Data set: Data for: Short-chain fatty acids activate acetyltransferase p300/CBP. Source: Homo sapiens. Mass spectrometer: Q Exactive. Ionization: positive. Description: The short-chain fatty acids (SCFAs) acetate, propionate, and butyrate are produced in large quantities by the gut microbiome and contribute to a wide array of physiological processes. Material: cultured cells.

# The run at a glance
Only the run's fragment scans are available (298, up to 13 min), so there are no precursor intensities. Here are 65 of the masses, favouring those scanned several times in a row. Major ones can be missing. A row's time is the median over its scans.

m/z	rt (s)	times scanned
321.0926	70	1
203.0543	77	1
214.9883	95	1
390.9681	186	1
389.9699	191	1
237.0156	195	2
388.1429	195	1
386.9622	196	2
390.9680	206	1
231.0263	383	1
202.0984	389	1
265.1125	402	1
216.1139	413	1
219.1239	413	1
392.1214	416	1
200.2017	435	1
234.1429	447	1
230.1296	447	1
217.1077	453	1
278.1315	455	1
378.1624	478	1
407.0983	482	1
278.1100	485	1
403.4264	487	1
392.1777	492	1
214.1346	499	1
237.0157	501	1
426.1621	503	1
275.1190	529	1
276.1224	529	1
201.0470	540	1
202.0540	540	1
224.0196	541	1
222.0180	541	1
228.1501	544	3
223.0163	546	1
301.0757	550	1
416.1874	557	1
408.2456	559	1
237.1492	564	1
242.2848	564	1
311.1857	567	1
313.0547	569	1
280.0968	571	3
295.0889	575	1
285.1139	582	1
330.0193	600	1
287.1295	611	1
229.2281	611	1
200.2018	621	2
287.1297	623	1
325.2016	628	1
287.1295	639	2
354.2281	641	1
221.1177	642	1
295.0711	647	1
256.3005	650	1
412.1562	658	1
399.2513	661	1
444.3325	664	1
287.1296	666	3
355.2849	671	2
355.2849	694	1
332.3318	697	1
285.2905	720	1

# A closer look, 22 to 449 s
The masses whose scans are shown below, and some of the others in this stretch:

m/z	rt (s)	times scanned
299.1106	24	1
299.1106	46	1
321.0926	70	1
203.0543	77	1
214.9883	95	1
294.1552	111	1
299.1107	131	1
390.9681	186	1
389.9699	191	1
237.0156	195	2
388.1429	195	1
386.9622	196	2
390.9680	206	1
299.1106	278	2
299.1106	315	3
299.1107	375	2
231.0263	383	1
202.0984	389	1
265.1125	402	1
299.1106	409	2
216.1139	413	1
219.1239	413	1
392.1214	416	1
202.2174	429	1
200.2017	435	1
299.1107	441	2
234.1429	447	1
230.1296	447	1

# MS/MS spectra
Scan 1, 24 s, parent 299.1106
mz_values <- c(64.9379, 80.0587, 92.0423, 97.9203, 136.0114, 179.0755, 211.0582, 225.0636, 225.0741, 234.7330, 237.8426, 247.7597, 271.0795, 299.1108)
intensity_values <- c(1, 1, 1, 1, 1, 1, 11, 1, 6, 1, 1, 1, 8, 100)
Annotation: Tentatively Triethyl citrate, CCOC(=O)CC(O)(CC(=O)OCC)C(=O)OCC (C12H20O7, [M+Na]+). Class: Carboxylic acids and derivatives. A better scan would help confirm this.
Chance of each structure for C12H20O7 [M+Na]+: Triethyl citrate, CCOC(=O)CC(O)(CC(=O)OCC)C(=O)OCC 0.66; other 0.34
Annotated peaks: m/z 211.0582 C8H12NaO5+ loss of C4H8O2; m/z 225.0741 C9H14NaO5+ loss of C3H6O2; m/z 271.0795 C10H16NaO7+ loss of C2H4; m/z 299.1108 C12H20NaO7+ precursor

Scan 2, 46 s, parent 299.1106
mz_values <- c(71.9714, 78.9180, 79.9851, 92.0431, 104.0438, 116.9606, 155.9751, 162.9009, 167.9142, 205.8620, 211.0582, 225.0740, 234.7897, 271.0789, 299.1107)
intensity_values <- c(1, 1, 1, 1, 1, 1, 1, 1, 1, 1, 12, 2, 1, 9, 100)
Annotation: [M+Na]+ of C12H20O7, probably Triethyl citrate, CCOC(=O)CC(O)(CC(=O)OCC)C(=O)OCC. Class: Carboxylic acids and derivatives. A better scan would help confirm this.
Chance of each structure for C12H20O7 [M+Na]+: Triethyl citrate, CCOC(=O)CC(O)(CC(=O)OCC)C(=O)OCC 0.78; other 0.22
Annotated peaks: m/z 211.0582 C8H12NaO5+ loss of C4H8O2; m/z 225.0740 C9H14NaO5+ loss of C3H6O2; m/z 271.0789 C10H16NaO7+ loss of C2H4; m/z 299.1107 C12H20NaO7+ precursor

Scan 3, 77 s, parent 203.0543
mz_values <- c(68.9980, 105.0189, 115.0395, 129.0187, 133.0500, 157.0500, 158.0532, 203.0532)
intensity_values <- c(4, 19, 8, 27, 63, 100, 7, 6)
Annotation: Low-mass fragments fit 133.0500 C5H9O4+, 129.0187 C5H5O4+, 115.0395 C5H7O3+, 105.0189 C3H5O4+.

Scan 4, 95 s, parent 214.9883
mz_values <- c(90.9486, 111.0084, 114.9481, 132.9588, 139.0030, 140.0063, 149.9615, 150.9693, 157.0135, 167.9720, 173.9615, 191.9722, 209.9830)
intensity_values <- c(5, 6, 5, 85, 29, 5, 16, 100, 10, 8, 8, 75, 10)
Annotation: Likely inorganic or metal-containing ion.

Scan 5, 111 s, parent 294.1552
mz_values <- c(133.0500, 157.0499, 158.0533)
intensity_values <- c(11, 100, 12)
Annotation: [M+NH4]+ of C12H20O7, probably Triethyl citrate, CCOC(=O)CC(O)(CC(=O)OCC)C(=O)OCC. Class: Carboxylic acids and derivatives.
Chance of each structure for C12H20O7 [M+NH4]+: Triethyl citrate, CCOC(=O)CC(O)(CC(=O)OCC)C(=O)OCC 0.87; other 0.13
Annotated peaks: m/z 133.0500 C5H9O4+

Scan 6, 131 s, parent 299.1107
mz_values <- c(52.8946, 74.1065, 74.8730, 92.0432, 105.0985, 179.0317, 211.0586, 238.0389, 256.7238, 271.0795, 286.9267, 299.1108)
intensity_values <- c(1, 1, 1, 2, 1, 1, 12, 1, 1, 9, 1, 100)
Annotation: Tentatively Triethyl citrate, CCOC(=O)CC(O)(CC(=O)OCC)C(=O)OCC (C12H20O7, [M+Na]+). Class: Carboxylic acids and derivatives.
Chance of each structure for C12H20O7 [M+Na]+: Triethyl citrate, CCOC(=O)CC(O)(CC(=O)OCC)C(=O)OCC 0.69; other 0.31
Annotated peaks: m/z 179.0317 C7H8NaO4+; m/z 211.0586 C8H12NaO5+ loss of C4H8O2; m/z 271.0795 C10H16NaO7+ loss of C2H4; m/z 299.1108 C12H20NaO7+ precursor

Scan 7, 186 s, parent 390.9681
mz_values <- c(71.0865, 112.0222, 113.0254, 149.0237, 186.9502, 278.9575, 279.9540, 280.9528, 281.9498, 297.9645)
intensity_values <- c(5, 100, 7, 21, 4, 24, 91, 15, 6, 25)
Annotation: Likely inorganic or metal-containing ion.

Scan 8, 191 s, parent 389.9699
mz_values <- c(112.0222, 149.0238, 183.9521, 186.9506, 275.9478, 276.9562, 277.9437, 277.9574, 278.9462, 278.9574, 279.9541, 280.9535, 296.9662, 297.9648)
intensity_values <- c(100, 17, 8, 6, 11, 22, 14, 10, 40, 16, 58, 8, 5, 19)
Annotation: Likely inorganic or metal-containing ion.

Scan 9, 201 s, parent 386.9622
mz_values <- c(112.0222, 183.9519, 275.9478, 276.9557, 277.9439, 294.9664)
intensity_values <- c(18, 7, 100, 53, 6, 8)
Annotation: Likely inorganic or metal-containing ion.

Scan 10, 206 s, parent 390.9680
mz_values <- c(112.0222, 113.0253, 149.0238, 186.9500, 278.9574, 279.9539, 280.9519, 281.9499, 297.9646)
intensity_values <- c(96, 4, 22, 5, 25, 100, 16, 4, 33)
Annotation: Likely inorganic or metal-containing ion.

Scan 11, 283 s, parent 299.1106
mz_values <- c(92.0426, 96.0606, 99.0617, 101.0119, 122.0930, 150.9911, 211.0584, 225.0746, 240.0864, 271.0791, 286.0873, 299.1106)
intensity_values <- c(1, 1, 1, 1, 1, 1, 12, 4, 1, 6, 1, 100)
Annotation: [M+Na]+ of C12H20O7, probably Triethyl citrate, CCOC(=O)CC(O)(CC(=O)OCC)C(=O)OCC. Class: Carboxylic acids and derivatives. A better scan would help confirm this.
Chance of each structure for C12H20O7 [M+Na]+: Triethyl citrate, CCOC(=O)CC(O)(CC(=O)OCC)C(=O)OCC 0.89; other 0.11
Annotated peaks: m/z 211.0584 C8H12NaO5+ loss of C4H8O2; m/z 225.0746 C9H14NaO5+ loss of C3H6O2; m/z 271.0791 C10H16NaO7+ loss of C2H4; m/z 299.1106 C12H20NaO7+ precursor

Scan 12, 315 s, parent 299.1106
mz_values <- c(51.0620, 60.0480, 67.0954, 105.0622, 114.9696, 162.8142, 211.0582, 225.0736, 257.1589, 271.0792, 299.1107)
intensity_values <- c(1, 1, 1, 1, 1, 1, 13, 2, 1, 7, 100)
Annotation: [M+Na]+ of C12H20O7, probably Triethyl citrate, CCOC(=O)CC(O)(CC(=O)OCC)C(=O)OCC. Class: Carboxylic acids and derivatives.
Chance of each structure for C12H20O7 [M+Na]+: Triethyl citrate, CCOC(=O)CC(O)(CC(=O)OCC)C(=O)OCC 0.90; other 0.10
Annotated peaks: m/z 211.0582 C8H12NaO5+ loss of C4H8O2; m/z 225.0736 C9H14NaO5+ loss of C3H6O2; m/z 271.0792 C10H16NaO7+ loss of C2H4; m/z 299.1107 C12H20NaO7+ precursor

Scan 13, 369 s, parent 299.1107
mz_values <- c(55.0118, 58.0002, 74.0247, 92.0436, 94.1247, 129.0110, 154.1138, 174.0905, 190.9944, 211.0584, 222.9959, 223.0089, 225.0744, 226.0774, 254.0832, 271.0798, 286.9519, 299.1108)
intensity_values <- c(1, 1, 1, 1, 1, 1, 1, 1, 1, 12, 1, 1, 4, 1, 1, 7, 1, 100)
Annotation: [M+Na]+ of C12H20O7, probably Triethyl citrate, CCOC(=O)CC(O)(CC(=O)OCC)C(=O)OCC. Class: Carboxylic acids and derivatives. A better scan would help confirm this.
Chance of each structure for C12H20O7 [M+Na]+: Triethyl citrate, CCOC(=O)CC(O)(CC(=O)OCC)C(=O)OCC 0.78; other 0.22
Annotated peaks: m/z 211.0584 C8H12NaO5+ loss of C4H8O2; m/z 225.0744 C9H14NaO5+ loss of C3H6O2; m/z 271.0798 C10H16NaO7+ loss of C2H4; m/z 299.1108 C12H20NaO7+ precursor

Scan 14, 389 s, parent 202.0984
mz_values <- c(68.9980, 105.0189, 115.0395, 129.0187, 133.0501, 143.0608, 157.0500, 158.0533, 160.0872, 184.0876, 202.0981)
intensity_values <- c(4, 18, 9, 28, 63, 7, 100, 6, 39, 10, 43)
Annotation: Losses from the precursor: H2O to 184.0876, C2H2O to 160.0872. Low-mass fragments fit 160.0872 C9H10N3+, 143.0608 C9H7N2+.

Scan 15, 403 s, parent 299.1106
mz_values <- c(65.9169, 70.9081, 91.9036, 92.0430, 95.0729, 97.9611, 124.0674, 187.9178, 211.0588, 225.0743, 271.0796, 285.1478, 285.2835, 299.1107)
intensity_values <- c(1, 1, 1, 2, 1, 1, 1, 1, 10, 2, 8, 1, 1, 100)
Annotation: Triethyl citrate, CCOC(=O)CC(O)(CC(=O)OCC)C(=O)OCC or a close isomer (C12H20O7, [M+Na]+). Class: Carboxylic acids and derivatives. A better scan would help confirm this.
Chance of each structure for C12H20O7 [M+Na]+: Triethyl citrate, CCOC(=O)CC(O)(CC(=O)OCC)C(=O)OCC 0.39; other 0.61
Annotated peaks: m/z 211.0588 C8H12NaO5+ loss of C4H8O2; m/z 225.0743 C9H14NaO5+ loss of C3H6O2; m/z 271.0796 C10H16NaO7+ loss of C2H4; m/z 299.1107 C12H20NaO7+ precursor

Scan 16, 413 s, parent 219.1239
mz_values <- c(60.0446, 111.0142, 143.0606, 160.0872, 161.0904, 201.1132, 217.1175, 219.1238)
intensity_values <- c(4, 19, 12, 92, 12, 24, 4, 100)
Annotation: Losses from the precursor: H2O to 201.1132. Low-mass fragments fit 160.0872 C9H10N3+, 143.0606 C9H7N2+.

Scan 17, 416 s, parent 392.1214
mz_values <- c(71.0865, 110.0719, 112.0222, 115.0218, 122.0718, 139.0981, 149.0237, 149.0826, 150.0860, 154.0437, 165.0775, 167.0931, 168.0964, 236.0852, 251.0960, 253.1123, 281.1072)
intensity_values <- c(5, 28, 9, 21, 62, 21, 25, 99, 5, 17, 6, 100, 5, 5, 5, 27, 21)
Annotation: Candidate ion formulas, none certain: C16H18N5O7+ 0.16. Low-mass fragments fit 167.0931 C7H11N4O+, 149.0826 C7H9N4+, 139.0981 C6H11N4+, 122.0718 C6H8N3+, 110.0719 C5H8N3+.

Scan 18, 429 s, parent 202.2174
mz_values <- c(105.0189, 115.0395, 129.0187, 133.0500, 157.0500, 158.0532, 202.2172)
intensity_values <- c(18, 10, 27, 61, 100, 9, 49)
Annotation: Ion formula probably C12H28NO+. The call may need more than this one scan. Some main peaks are unassigned, so the spectrum may be mixed.

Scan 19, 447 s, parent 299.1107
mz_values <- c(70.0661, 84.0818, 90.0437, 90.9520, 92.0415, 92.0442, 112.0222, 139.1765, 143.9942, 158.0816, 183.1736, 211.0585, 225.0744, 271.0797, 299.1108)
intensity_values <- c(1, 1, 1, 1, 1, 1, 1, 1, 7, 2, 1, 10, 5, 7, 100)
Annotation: Likely Triethyl citrate, CCOC(=O)CC(O)(CC(=O)OCC)C(=O)OCC or a close isomer (C12H20O7, [M+Na]+). Class: Carboxylic acids and derivatives. A better scan would help confirm this.
Chance of each structure for C12H20O7 [M+Na]+: Triethyl citrate, CCOC(=O)CC(O)(CC(=O)OCC)C(=O)OCC 0.38; other 0.62
Annotated peaks: m/z 211.0585 C8H12NaO5+ loss of C4H8O2; m/z 225.0744 C9H14NaO5+ loss of C3H6O2; m/z 271.0797 C10H16NaO7+ loss of C2H4; m/z 299.1108 C12H20NaO7+ precursor

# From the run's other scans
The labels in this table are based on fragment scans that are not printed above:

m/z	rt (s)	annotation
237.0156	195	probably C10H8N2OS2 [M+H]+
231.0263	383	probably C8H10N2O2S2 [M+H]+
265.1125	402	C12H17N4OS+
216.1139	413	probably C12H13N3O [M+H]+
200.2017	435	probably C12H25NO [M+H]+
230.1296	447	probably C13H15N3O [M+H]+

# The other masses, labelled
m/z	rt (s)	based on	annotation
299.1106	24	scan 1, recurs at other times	tentatively Triethyl citrate, C12H20O7 [M+Na]+, usually a lab contaminant (perhaps background, or a peak's tail)
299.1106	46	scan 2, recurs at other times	likely Triethyl citrate, C12H20O7 [M+Na]+, usually a lab contaminant (perhaps background, or a peak's tail)
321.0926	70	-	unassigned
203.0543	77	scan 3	unassigned
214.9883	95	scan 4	probably an inorganic or metal-containing ion
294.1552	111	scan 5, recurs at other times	likely Triethyl citrate, C12H20O7 [M+NH4]+, usually a lab contaminant (perhaps background, or a peak's tail)
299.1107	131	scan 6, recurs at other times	tentatively Triethyl citrate, C12H20O7 [M+Na]+, usually a lab contaminant (perhaps background, or a peak's tail)
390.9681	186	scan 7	probably an inorganic or metal-containing ion
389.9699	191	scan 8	probably an inorganic or metal-containing ion
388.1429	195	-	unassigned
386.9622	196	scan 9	probably an inorganic or metal-containing ion
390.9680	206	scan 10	probably an inorganic or metal-containing ion
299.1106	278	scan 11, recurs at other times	likely Triethyl citrate, C12H20O7 [M+Na]+, usually a lab contaminant (perhaps background, or a peak's tail)
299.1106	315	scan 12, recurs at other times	likely Triethyl citrate, C12H20O7 [M+Na]+, usually a lab contaminant (perhaps background, or a peak's tail)
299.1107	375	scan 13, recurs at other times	likely Triethyl citrate, C12H20O7 [M+Na]+, usually a lab contaminant (perhaps background, or a peak's tail)
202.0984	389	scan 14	unassigned
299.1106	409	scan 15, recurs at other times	likely Triethyl citrate or an isomer, C12H20O7 [M+Na]+, usually a lab contaminant (perhaps background, or a peak's tail)
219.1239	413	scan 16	unassigned
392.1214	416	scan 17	unassigned
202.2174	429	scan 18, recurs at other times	tentatively C12H28NO+ (the spectrum may be mixed) (perhaps background, or a peak's tail)
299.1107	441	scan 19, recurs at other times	likely Triethyl citrate or an isomer, C12H20O7 [M+Na]+, usually a lab contaminant (perhaps background, or a peak's tail)
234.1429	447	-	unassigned